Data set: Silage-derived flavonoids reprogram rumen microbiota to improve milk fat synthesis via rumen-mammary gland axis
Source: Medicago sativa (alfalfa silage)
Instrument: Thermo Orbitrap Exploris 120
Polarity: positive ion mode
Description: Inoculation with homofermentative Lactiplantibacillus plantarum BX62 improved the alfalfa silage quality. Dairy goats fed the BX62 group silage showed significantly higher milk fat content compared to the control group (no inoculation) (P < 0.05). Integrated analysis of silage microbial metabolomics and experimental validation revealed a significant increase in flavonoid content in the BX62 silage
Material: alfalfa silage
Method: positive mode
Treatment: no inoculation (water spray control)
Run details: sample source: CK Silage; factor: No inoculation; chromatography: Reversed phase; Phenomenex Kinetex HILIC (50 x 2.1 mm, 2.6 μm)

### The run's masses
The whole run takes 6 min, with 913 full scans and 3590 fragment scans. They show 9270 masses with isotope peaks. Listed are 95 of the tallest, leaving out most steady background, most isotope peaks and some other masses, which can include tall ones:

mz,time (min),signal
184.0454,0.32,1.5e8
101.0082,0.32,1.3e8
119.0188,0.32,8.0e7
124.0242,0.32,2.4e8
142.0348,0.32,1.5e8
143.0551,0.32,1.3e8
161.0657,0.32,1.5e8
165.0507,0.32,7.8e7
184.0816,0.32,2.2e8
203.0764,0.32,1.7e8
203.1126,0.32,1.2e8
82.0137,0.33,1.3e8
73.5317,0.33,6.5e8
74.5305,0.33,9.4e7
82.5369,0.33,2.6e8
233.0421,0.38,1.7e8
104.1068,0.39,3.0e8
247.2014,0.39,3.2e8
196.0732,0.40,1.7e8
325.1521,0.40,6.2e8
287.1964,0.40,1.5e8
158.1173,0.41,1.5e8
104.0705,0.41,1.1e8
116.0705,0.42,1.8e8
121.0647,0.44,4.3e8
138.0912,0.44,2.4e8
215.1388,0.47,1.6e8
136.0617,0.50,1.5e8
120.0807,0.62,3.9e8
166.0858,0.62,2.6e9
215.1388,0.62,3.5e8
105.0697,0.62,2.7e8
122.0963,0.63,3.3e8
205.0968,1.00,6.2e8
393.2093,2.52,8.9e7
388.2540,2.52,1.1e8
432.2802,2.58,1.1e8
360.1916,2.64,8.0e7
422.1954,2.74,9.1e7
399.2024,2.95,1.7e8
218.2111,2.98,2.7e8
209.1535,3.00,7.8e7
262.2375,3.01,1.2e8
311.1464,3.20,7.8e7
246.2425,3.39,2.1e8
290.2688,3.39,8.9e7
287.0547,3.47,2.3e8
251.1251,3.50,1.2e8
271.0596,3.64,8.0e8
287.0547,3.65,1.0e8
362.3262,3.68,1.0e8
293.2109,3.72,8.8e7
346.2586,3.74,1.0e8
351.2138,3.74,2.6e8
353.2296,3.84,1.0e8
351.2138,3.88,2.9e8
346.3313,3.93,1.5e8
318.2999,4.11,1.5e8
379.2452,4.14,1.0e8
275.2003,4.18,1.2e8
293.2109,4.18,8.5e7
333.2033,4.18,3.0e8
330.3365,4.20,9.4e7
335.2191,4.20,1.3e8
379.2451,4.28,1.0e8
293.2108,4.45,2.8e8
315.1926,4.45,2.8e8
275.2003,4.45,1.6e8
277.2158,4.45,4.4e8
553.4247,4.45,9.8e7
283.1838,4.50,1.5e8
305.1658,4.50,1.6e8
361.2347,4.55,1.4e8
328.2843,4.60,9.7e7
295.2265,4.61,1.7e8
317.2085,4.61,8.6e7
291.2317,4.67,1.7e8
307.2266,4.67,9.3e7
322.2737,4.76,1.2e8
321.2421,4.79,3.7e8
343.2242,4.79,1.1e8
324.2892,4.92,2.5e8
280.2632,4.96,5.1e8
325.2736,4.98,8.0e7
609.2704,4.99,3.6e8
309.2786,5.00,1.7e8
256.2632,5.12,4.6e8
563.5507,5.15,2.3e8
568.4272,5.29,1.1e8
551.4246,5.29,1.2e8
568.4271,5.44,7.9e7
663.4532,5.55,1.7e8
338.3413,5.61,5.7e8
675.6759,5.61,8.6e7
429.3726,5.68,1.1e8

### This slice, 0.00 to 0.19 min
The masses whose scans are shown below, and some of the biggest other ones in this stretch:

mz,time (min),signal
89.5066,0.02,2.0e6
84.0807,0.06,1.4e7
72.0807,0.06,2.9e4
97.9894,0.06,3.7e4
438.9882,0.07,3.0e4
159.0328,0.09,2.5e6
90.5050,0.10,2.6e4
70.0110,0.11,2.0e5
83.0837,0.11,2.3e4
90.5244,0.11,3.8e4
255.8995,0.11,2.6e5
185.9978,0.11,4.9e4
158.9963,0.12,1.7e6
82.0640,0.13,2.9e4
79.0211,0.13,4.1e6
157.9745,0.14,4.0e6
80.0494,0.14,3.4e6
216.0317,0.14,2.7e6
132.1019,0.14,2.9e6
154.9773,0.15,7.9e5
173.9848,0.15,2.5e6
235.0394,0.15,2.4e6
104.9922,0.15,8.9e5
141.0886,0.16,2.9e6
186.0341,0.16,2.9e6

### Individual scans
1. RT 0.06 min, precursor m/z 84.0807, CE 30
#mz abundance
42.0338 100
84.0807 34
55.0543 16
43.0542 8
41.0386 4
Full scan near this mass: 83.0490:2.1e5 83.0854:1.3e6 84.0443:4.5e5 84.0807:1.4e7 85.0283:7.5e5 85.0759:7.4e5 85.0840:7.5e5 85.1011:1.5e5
The ion is C5H10N+.
Fragment ions: 41.0386 = C3H5+ loss of C2H5N; 42.0338 = C2H4N+ loss of C3H6; 43.0542 = C3H7+ loss of C2H3N; 55.0543 = C4H7+ loss of CH3N; 84.0807 = C5H10N+ precursor

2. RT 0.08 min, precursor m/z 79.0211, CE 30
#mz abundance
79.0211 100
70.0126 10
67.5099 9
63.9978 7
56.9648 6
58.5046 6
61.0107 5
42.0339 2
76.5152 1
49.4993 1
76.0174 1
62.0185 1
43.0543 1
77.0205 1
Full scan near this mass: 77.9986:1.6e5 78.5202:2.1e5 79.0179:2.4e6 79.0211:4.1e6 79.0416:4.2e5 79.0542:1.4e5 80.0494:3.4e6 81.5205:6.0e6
Likely Dimethyl sulfoxide, C[S+](C)[O-] (C2H6OS, [M+H]+).

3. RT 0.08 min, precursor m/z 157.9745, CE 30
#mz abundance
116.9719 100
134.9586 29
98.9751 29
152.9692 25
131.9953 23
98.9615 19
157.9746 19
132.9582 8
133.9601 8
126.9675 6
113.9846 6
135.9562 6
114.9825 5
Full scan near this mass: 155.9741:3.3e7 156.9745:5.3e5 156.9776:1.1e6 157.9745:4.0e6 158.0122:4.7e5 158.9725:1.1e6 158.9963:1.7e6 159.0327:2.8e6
Reads as inorganic or metal-containing ion.

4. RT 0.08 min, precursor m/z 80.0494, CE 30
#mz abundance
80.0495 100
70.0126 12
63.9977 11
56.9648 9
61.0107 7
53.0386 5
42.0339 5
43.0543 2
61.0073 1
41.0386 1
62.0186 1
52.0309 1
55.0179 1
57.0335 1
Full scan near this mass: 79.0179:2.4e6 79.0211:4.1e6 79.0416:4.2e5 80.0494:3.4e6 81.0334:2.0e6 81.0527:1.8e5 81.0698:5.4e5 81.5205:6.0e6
Tentative composition C5H6N+. The call may need more than this one scan.

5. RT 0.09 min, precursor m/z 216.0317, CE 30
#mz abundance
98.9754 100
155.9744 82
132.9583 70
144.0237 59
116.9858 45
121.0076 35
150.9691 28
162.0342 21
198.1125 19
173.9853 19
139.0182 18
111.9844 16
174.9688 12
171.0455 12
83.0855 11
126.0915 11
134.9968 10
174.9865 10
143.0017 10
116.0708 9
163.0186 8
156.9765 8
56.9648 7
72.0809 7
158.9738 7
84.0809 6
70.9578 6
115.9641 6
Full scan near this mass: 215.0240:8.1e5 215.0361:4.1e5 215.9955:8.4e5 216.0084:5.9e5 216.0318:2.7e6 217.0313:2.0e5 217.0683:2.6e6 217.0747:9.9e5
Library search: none. Formula: undetermined. Neutral losses: C3H6 to 173.9853.

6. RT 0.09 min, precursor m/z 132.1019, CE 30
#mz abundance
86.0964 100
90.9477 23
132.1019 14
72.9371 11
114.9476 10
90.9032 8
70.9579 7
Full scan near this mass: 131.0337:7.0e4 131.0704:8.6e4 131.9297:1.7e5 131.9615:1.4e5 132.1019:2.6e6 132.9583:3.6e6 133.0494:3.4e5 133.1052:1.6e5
Tentatively Isoleucine, CCC(C)C(N)C(=O)O or a related isomer (C6H13NO2, [M+H]+). Class: Carboxylic acids and derivatives.
Fragment ions: 86.0964 = C5H12N+ loss of CH2O2; 132.1019 = C6H14NO2+ precursor

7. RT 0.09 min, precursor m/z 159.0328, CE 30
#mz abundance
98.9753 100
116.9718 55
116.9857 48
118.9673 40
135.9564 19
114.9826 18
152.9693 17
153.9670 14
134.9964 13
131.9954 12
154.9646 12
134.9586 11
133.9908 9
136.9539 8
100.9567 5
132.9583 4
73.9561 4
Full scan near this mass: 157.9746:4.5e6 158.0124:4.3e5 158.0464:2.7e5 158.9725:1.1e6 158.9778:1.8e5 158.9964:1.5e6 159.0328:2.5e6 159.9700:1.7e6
Reads as inorganic or metal-containing ion. The spectrum may be mixed.

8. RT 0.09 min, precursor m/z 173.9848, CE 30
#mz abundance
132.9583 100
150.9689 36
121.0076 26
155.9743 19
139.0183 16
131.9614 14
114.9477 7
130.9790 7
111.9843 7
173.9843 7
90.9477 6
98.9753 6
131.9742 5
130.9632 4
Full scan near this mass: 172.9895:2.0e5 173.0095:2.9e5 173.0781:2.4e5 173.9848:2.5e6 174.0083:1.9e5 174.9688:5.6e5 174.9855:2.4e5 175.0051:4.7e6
Reads as inorganic or metal-containing ion.

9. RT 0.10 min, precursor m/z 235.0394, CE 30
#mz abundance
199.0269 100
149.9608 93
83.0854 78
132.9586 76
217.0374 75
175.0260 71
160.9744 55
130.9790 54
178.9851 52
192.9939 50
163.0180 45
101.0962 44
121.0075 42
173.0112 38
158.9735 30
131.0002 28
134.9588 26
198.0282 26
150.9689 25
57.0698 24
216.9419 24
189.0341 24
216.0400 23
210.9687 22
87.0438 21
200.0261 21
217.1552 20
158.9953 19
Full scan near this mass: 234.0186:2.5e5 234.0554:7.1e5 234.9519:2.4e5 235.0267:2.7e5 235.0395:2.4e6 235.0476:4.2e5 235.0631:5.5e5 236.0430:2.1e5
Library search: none. Formula: undetermined. Neutral losses: CH2O2 to 189.0341. Low-mass fragments fit 87.0438 C4H7O2+, 83.0854 C6H11+, 57.0698 C4H9+.

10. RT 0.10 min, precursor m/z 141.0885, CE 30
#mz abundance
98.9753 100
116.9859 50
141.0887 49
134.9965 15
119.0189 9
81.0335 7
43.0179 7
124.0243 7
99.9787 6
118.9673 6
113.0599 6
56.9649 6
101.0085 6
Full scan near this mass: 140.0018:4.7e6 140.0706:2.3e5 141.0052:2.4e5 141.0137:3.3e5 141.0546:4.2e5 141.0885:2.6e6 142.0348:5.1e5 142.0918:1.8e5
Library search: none. Formula: undetermined. Low-mass fragments fit 81.0335 C5H5O+.

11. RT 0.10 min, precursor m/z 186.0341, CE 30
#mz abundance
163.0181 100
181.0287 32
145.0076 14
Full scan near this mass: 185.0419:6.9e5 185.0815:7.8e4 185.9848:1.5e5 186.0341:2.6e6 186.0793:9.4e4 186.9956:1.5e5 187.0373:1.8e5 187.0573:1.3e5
Reads as metal adduct ion.

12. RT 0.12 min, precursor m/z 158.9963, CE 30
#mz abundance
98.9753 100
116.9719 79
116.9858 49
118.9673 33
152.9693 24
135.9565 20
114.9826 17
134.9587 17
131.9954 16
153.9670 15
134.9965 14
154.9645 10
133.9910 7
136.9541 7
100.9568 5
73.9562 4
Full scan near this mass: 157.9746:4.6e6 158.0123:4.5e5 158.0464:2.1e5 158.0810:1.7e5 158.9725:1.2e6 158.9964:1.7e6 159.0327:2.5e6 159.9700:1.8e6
Reads as inorganic or metal-containing ion. The spectrum may be mixed.

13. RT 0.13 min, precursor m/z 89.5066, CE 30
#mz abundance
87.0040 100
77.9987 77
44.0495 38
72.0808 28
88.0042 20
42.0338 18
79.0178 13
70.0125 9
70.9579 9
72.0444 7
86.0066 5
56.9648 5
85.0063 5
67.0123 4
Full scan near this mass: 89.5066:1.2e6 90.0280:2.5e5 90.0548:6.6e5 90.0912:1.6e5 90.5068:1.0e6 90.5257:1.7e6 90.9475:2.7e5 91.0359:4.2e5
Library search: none. Formula: undetermined. The spectrum may be mixed.

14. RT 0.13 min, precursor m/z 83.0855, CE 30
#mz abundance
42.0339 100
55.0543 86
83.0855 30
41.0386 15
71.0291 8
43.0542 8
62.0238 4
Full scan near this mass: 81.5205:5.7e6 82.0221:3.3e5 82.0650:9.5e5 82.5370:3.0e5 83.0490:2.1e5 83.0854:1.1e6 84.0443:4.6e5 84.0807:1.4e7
The ion is C6H11+.
Fragment ions: 41.0386 = C3H5+ loss of C3H6; 43.0542 = C3H7+ loss of C3H4; 55.0543 = C4H7+ loss of C2H4; 83.0855 = C6H11+ precursor

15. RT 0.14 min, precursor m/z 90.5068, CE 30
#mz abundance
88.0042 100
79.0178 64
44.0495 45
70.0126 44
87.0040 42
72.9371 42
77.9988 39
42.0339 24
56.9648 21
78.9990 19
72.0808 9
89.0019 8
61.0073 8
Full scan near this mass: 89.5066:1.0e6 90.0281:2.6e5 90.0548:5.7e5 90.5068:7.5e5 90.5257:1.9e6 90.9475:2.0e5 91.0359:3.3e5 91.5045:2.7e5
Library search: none. Formula: undetermined. The spectrum may be mixed.

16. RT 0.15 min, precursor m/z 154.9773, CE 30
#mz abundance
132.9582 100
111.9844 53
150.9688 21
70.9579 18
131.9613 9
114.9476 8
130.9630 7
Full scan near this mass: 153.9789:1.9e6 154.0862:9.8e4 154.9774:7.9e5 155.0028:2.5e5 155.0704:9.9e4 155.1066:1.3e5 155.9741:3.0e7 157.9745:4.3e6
Reads as inorganic or metal-containing ion. The spectrum may be mixed.

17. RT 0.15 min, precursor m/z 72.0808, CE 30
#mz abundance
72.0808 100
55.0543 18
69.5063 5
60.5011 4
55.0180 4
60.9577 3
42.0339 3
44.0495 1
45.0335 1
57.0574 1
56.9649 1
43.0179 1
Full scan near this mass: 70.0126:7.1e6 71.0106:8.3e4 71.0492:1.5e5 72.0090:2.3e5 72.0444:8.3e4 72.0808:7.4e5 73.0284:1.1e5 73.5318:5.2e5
C4H10N+; most likely C4H9N as [M+H]+. No structure assigned.
Fragment ions: 42.0339 = C2H4N+ loss of C2H6; 44.0495 = C2H6N+ loss of C2H4; 55.0543 = C4H7+ loss of NH3; 72.0808 = C4H10N+ precursor
Candidates for C4H9N [M+H]+, with the chance of each: Pyrrolidine, C1CCNC1 0.12; 2,3-dimethylaziridine, CC1NC1C 0.04; 2,2-dimethylaziridine, CC1(C)CN1 0.04; butan-2-imine, CCC(C)=N 0.03; none of these 0.77

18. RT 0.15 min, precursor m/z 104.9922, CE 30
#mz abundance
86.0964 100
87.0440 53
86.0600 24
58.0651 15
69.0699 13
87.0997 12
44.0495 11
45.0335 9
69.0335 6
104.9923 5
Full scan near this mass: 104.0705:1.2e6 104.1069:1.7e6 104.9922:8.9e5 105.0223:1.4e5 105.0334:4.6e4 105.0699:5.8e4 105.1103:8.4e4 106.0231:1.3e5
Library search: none. Formula: undetermined.

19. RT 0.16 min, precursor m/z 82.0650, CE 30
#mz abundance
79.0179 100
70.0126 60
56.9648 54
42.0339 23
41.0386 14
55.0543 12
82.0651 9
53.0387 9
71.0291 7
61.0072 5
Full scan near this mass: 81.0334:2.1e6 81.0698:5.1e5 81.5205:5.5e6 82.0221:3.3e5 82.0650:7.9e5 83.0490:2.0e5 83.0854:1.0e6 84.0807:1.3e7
Tentative composition C5H8N+. The call may need more than this one scan. Some main peaks are unassigned, so the spectrum may be mixed. The spectrum may be mixed.

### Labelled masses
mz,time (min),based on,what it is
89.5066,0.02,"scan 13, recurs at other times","unknown (perhaps background, or a peak's tail)"
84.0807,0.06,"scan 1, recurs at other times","C5H10N+ (perhaps background, or a peak's tail)"
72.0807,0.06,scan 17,probably C4H9N [M+H]+
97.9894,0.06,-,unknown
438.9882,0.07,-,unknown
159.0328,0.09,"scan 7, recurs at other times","probably an inorganic or metal-containing ion (perhaps background, or a peak's tail)"
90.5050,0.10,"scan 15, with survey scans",probably an isotope peak of 88.5061
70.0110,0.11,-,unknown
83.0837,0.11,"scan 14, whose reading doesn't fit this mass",unknown
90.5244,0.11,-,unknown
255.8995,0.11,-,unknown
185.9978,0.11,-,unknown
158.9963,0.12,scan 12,probably an inorganic or metal-containing ion
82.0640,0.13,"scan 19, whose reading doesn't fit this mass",unknown
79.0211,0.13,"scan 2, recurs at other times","likely Dimethyl sulfoxide, C2H6OS [M+H]+, usually a lab contaminant (perhaps background, or a peak's tail)"
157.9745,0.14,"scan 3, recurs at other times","probably an inorganic or metal-containing ion (perhaps background, or a peak's tail)"
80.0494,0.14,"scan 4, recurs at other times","tentatively C5H6N+ (perhaps background, or a peak's tail)"
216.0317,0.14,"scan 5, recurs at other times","unknown (perhaps background, or a peak's tail)"
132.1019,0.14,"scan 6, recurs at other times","tentatively Isoleucine or an isomer, C6H13NO2 [M+H]+ (perhaps background, or a peak's tail)"
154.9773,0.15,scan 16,probably an inorganic or metal-containing ion
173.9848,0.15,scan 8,probably an inorganic or metal-containing ion
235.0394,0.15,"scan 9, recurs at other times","unknown (perhaps background, or a peak's tail)"
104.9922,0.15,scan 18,unknown
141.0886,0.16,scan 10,unknown
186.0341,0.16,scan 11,probably a metal adduct ion